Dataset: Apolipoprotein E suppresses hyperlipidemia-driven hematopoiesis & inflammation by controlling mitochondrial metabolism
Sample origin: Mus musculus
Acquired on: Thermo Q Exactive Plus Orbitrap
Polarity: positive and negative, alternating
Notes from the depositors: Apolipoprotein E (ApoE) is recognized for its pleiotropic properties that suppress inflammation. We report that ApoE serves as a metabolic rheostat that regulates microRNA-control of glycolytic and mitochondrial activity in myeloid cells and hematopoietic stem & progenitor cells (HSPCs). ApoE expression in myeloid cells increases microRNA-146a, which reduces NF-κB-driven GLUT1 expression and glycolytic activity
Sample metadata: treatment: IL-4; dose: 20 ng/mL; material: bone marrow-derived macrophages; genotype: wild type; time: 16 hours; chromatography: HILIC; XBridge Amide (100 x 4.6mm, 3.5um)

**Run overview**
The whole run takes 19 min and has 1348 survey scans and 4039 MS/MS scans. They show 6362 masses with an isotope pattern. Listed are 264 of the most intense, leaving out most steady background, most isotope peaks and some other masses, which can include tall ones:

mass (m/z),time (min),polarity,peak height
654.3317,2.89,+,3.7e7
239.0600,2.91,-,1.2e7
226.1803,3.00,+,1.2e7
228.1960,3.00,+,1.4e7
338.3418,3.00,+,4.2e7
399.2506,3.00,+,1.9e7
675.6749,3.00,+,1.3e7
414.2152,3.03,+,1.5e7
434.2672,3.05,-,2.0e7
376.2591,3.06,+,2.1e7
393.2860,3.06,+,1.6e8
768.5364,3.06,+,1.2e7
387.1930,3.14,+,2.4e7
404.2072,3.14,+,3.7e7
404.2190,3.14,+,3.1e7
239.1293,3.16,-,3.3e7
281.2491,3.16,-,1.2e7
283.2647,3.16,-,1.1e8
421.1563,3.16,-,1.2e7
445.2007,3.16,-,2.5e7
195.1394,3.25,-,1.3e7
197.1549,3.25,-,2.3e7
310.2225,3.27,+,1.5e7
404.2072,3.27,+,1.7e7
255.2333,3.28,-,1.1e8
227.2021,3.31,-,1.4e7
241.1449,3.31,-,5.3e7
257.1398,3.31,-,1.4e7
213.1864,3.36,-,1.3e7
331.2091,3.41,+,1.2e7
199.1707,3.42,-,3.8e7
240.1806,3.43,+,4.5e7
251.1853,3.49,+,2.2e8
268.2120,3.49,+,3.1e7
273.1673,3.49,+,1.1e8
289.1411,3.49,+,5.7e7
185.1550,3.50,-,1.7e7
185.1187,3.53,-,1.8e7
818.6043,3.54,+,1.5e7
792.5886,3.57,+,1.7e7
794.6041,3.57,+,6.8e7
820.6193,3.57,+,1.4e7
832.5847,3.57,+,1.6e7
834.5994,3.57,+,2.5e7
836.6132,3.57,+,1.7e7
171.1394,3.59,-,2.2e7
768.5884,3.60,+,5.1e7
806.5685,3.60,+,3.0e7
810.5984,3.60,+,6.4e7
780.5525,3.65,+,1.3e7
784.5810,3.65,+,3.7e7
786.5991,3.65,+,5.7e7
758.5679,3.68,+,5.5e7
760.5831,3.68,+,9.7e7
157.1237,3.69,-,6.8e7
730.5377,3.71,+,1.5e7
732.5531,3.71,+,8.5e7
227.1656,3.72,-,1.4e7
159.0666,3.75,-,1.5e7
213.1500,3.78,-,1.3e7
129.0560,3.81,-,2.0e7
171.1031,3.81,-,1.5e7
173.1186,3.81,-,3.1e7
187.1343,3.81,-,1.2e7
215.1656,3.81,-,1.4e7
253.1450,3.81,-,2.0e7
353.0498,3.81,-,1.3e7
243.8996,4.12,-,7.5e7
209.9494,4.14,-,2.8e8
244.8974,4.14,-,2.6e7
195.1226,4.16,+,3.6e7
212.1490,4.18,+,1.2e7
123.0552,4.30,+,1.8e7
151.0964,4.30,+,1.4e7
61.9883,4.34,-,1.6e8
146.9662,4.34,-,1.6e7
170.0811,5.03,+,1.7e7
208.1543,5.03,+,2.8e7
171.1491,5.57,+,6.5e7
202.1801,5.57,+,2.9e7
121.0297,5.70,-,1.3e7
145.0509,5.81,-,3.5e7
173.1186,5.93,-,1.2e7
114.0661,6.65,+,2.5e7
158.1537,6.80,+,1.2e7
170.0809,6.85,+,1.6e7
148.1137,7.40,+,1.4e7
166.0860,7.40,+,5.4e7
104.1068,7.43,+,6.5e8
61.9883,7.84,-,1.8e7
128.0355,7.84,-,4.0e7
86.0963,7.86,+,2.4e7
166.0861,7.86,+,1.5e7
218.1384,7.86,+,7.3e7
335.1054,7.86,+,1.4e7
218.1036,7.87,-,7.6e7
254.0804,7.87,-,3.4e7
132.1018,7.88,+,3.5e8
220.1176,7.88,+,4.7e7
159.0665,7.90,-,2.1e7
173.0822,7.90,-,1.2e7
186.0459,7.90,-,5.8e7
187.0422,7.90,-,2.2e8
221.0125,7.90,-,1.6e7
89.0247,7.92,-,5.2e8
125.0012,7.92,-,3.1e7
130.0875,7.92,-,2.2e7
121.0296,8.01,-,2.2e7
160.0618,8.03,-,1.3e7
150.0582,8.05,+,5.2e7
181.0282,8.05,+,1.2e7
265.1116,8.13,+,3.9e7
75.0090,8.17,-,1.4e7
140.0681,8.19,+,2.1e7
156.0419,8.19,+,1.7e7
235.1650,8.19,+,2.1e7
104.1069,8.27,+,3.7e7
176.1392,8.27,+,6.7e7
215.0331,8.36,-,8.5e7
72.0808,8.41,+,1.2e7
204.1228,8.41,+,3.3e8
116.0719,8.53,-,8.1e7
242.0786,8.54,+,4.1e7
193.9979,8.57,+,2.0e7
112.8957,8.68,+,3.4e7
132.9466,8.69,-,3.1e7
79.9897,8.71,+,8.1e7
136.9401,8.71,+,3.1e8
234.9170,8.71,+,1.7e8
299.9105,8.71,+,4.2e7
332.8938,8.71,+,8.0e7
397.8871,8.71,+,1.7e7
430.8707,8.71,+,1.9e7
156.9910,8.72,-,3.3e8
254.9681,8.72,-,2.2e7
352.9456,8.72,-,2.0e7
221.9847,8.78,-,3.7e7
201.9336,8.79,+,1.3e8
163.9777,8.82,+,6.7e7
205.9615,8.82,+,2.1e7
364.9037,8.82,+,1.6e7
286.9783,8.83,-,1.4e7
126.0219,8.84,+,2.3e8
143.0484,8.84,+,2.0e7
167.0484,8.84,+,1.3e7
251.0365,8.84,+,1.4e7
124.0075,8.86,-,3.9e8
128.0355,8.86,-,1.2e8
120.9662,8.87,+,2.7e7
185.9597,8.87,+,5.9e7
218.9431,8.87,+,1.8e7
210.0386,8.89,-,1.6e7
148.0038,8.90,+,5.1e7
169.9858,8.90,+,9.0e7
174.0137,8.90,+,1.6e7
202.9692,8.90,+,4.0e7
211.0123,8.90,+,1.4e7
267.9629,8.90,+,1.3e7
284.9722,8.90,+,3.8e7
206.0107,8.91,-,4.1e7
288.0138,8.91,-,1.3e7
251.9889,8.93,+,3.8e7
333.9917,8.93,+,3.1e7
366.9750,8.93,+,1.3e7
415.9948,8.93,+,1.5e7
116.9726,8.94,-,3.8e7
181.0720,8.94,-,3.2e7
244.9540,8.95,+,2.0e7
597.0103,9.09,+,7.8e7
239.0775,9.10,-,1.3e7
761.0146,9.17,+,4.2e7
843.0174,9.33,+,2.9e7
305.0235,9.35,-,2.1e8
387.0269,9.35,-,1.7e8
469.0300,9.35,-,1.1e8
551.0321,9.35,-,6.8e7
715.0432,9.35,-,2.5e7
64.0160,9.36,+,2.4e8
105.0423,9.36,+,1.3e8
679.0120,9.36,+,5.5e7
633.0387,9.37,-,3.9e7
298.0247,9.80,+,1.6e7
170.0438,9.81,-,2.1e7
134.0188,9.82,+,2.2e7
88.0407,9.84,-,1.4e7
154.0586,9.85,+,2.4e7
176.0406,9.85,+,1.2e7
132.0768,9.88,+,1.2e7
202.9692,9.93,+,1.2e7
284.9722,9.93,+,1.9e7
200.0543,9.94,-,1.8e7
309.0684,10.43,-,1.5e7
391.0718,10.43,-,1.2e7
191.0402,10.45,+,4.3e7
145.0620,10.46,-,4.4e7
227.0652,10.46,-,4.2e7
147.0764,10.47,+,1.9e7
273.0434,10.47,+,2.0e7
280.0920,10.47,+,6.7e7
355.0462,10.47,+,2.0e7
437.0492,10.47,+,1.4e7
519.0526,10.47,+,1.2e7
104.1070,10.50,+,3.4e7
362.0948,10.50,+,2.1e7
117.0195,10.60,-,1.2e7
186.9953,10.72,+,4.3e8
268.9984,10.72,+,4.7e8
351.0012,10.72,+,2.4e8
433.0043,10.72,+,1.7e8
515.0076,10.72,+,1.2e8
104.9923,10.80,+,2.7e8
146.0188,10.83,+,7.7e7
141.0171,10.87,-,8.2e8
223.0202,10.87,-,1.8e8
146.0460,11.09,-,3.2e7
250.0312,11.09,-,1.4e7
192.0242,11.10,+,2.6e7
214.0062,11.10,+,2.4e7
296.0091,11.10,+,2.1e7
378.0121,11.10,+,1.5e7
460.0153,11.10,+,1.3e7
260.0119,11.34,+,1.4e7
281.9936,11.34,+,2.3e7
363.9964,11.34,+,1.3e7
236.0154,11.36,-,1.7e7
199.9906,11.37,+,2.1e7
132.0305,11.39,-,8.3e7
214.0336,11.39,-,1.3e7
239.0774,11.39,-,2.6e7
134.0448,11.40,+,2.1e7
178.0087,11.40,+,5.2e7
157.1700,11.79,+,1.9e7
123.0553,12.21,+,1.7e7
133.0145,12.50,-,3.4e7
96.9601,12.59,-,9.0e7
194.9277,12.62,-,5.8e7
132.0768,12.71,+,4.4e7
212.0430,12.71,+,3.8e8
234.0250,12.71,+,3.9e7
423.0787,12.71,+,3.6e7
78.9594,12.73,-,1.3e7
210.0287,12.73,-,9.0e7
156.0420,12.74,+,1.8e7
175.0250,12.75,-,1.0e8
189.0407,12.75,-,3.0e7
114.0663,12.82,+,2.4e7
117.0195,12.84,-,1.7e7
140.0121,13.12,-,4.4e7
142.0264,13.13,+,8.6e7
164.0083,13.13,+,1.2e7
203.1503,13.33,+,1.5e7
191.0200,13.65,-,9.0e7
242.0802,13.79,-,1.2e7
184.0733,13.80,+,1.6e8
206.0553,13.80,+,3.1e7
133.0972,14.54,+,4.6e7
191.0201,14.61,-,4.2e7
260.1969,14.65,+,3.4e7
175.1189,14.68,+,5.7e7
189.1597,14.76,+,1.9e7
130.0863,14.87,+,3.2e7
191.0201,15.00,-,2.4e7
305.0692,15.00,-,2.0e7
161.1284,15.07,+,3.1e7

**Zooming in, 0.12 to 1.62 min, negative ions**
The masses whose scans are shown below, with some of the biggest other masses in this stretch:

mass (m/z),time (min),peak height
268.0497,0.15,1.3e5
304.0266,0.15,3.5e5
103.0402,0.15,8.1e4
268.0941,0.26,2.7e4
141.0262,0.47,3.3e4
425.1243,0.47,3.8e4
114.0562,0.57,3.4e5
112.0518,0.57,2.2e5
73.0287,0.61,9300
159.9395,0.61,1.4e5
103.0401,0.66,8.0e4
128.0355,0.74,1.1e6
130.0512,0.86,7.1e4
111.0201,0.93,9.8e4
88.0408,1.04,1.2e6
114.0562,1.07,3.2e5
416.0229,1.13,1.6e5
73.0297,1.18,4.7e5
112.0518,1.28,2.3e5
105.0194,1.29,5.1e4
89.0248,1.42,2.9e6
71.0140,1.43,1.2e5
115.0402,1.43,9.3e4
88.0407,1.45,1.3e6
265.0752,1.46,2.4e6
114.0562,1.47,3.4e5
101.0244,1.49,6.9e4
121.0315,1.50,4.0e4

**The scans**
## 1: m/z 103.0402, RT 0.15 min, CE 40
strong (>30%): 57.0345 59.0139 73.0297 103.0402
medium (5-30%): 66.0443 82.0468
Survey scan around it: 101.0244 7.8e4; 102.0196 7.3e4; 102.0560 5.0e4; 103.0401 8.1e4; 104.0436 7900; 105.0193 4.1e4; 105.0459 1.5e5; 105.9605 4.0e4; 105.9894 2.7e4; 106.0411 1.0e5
Ion formula C4H7O3-; adduct and structure open. (p = 1.00). Likely class: Organooxygen compounds.
Annotated peaks:
- 103.0402: precursor
- 73.0297: C3H5O2- (CH2O lost)
- 59.0139: C2H3O2- (C2H4O lost)
- 57.0345: C3H5O- (CH2O2 lost)

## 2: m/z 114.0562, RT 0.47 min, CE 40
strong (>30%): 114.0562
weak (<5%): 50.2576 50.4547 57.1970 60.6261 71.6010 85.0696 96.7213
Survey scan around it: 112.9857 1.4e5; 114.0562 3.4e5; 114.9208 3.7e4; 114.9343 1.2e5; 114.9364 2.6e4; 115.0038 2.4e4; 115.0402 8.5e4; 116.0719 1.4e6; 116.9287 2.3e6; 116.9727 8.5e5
Best ion formula, uncertain: C5H8NO2-. This scan alone may not settle the call.

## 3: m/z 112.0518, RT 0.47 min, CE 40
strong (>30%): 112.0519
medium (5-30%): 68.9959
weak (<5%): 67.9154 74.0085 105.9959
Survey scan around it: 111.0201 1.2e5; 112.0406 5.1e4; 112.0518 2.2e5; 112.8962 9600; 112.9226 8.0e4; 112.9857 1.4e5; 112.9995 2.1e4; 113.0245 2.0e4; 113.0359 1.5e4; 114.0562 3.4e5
Best ion formula, uncertain: C4H6N3O-.

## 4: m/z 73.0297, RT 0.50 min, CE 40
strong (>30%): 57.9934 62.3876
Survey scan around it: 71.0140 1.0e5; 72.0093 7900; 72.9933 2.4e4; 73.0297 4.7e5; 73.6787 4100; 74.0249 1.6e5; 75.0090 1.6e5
Best ion formula, uncertain: C3H5O2-. This scan alone may not settle the call. Some main peaks are unassigned, so the spectrum may be mixed.

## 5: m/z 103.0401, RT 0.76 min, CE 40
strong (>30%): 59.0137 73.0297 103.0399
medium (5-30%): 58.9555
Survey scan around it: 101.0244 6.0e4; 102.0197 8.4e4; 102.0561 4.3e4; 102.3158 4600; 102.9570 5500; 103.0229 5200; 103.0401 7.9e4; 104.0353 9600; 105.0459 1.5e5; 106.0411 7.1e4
Ion formula C4H7O3-; adduct and structure open. (p = 1.00). Likely class: Organooxygen compounds.
Annotated peaks:
- 103.0399: precursor
- 73.0297: C3H5O2- (CH2O lost)
- 59.0137: C2H3O2- (C2H4O lost)

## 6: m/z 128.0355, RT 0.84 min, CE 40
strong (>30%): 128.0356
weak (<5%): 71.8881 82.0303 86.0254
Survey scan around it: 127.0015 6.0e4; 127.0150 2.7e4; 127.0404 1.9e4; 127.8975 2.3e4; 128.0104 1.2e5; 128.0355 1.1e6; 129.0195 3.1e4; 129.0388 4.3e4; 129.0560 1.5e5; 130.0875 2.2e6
Ion formula C5H6NO3-; adduct and structure open. (p = 1.00).
Annotated peaks:
- 128.0356: precursor
- 86.0254: C3H4NO2- (C2H2O lost)
- 82.0303: C4H4NO- (CH2O2 lost)

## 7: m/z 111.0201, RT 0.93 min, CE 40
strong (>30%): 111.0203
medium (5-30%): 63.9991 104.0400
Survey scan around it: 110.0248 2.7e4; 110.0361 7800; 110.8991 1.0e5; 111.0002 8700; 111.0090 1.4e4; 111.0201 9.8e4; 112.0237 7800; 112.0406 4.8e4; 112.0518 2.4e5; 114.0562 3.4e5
Best ion formula, uncertain: C4H3N2O2-. This scan alone may not settle the call. The spectrum may be mixed.

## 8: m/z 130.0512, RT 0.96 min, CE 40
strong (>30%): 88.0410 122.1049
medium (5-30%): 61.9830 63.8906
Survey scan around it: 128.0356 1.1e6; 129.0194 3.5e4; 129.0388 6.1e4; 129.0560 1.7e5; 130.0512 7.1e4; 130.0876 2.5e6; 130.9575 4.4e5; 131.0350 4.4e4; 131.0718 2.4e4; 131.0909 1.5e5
Ion formula C5H8NO3-; adduct and structure open. (p = 1.00). Likely class: Carboxylic acids and derivatives.
Annotated peaks:
- 88.0410: C3H6NO2- (C2H2O lost)

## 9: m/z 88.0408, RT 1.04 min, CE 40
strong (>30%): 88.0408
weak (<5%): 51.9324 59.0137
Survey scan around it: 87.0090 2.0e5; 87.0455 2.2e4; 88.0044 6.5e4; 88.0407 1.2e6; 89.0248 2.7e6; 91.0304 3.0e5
Ion formula C3H6NO2-; adduct and structure open. May be an in-source fragment. (p = 0.90).
Annotated peaks:
- 88.0408: precursor
- 59.0137: C2H3O2- (CH3N lost)

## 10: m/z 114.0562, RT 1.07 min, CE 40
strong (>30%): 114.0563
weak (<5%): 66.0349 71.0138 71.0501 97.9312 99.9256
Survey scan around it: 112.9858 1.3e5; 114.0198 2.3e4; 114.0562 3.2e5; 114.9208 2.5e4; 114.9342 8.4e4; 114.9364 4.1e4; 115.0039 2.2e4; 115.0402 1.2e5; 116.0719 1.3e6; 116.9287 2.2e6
Ion formula C5H8NO2-; adduct and structure open. (p = 0.97).
Annotated peaks:
- 114.0563: precursor
- 71.0501: C4H7O- (HNCO lost)
- 71.0138: C3H3O2- (C2H5N lost)
- 66.0349: C4H4N- (CH4O2 lost)

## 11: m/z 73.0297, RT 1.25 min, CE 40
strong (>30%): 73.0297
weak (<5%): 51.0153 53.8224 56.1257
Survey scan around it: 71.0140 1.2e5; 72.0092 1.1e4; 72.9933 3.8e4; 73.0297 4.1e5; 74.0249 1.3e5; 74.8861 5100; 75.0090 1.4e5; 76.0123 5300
Ion formula C3H5O2-; adduct and structure open. This scan alone may not settle the call.

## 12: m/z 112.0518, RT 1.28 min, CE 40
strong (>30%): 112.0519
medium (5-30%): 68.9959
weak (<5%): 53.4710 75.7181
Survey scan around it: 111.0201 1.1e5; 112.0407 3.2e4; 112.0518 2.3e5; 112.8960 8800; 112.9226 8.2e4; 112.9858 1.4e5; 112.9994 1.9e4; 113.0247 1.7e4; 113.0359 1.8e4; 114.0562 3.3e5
Best ion formula, uncertain: C4H6N3O-. This scan alone may not settle the call.

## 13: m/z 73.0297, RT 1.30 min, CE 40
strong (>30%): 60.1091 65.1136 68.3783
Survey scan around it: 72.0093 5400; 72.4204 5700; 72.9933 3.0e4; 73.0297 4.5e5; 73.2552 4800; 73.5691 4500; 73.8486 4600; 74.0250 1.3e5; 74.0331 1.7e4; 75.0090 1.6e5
Ion formula C3H5O2-; adduct and structure open. This scan alone may not settle the call. Some main peaks are unassigned, so the spectrum may be mixed.

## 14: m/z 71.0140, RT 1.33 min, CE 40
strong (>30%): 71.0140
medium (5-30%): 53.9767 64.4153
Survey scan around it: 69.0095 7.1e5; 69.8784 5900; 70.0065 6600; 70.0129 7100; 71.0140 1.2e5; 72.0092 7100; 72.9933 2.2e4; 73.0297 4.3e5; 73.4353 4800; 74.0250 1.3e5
Ion formula C3H3O2-; adduct and structure open. May be an in-source fragment.

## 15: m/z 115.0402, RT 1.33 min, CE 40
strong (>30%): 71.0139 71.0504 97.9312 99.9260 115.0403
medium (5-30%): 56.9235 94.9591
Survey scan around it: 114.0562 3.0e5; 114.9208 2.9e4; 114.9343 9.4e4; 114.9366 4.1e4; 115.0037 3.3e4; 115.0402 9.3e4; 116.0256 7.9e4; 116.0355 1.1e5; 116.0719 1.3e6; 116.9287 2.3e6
Ion formula C5H7O3-; adduct and structure open. (p = 1.00).
Annotated peaks:
- 115.0403: precursor
- 71.0504: C4H7O- (CO2 lost)
- 71.0139: C3H3O2- (C2H4O lost)

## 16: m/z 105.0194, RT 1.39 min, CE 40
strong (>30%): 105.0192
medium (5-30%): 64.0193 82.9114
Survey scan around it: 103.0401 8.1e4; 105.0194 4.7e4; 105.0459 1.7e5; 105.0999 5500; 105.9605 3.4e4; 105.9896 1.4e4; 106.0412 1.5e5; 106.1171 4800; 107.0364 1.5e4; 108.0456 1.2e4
Ion formula C3H5O4-; adduct and structure open. This scan alone may not settle the call. The spectrum may be mixed.

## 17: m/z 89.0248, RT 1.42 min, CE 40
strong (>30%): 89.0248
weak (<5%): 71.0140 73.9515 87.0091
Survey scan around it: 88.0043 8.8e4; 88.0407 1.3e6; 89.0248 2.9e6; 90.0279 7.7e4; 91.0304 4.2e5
Likely formula C3H6O3 ([M-H]-, ion C3H5O3-).

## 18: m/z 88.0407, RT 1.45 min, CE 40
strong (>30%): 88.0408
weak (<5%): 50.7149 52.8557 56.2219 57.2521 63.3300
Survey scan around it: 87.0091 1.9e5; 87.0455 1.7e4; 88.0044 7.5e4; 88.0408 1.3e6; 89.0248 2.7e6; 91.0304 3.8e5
Best ion formula, uncertain: C3H6NO2-. This scan alone may not settle the call.

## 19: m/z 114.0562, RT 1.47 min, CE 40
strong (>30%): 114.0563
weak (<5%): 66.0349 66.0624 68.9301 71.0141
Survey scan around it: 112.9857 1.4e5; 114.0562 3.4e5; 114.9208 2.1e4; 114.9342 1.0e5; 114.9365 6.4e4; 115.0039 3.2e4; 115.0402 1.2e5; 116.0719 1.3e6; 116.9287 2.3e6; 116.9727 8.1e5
Likely formula C5H9NO2 ([M-H]-, ion C5H8NO2-). (p = 0.75).
Annotated peaks:
- 114.0563: precursor
- 71.0141: C3H3O2- (C2H5N lost)
- 66.0349: C4H4N- (CH4O2 lost)

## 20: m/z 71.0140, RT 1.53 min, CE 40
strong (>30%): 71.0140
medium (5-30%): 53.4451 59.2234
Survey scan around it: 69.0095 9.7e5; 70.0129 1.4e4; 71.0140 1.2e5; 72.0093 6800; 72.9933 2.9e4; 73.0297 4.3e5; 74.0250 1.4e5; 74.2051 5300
Ion formula C3H3O2-; adduct and structure open. This scan alone may not settle the call.

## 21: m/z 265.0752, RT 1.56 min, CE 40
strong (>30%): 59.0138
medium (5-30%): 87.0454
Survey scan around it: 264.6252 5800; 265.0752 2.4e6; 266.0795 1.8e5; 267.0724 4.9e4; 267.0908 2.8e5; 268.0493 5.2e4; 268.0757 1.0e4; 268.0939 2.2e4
Candidate ion formulas, none certain: C10H17O6S-, score 0.75; C13H14ClN2O2-, score 0.09; C12H14N2O3P-, score 0.08. The first would be C10H18O6S as [M-H]-. Assuming C10H17O6S-: fragments: 87.0454 C4H7O2-, 59.0138 C2H3O2-. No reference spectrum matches.

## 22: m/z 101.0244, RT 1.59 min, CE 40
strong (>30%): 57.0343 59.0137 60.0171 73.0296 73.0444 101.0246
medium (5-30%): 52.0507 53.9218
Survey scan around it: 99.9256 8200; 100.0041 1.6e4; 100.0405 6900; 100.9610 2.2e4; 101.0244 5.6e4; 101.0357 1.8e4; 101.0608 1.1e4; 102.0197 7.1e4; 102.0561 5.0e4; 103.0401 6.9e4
Ion formula C4H5O3-; adduct and structure open. This scan alone may not settle the call. (p = 0.98).
Annotated peaks:
- 101.0246: precursor
- 73.0296: C3H5O2- (CO lost)
- 59.0137: C2H3O2- (C2H2O lost)
- 57.0343: C3H5O- (CO2 lost)

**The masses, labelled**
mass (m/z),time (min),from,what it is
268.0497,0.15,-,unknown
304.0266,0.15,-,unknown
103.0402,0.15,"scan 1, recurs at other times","C4H7O3- (perhaps background, or a peak's tail)"
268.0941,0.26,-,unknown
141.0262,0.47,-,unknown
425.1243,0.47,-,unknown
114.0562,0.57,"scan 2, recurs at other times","tentatively C5H8NO2- (perhaps background, or a peak's tail)"
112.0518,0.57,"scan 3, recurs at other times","tentatively C4H6N3O- (perhaps background, or a peak's tail)"
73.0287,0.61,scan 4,tentatively C3H5O2- (the spectrum may be mixed)
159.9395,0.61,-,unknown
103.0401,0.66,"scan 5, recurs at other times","C4H7O3- (perhaps background, or a peak's tail)"
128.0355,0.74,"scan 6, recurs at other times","C5H6NO3- (perhaps background, or a peak's tail)"
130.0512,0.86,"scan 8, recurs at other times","C5H8NO3- (perhaps background, or a peak's tail)"
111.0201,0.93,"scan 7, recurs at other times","tentatively C4H3N2O2- (the spectrum may be mixed) (perhaps background, or a peak's tail)"
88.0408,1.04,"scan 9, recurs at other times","probably C3H6NO2- (perhaps background, or a peak's tail)"
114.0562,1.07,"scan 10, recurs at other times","C5H8NO2- (perhaps background, or a peak's tail)"
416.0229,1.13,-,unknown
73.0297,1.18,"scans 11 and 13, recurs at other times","probably C3H5O2- (perhaps background, or a peak's tail)"
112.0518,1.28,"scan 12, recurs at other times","tentatively C4H6N3O- (perhaps background, or a peak's tail)"
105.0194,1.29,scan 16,probably C3H5O4- (the spectrum may be mixed)
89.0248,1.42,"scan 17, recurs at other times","probably C3H6O3 [M-H]- (perhaps background, or a peak's tail)"
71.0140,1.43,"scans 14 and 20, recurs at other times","probably C3H3O2- (perhaps background, or a peak's tail)"
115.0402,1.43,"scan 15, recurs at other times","C5H7O3- (perhaps background, or a peak's tail)"
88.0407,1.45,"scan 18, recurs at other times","tentatively C3H6NO2- (perhaps background, or a peak's tail)"
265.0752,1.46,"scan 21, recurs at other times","unknown (perhaps background, or a peak's tail)"
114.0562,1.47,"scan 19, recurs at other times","probably C5H9NO2 [M-H]- (perhaps background, or a peak's tail)"
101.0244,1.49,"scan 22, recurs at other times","probably C4H5O3- (perhaps background, or a peak's tail)"
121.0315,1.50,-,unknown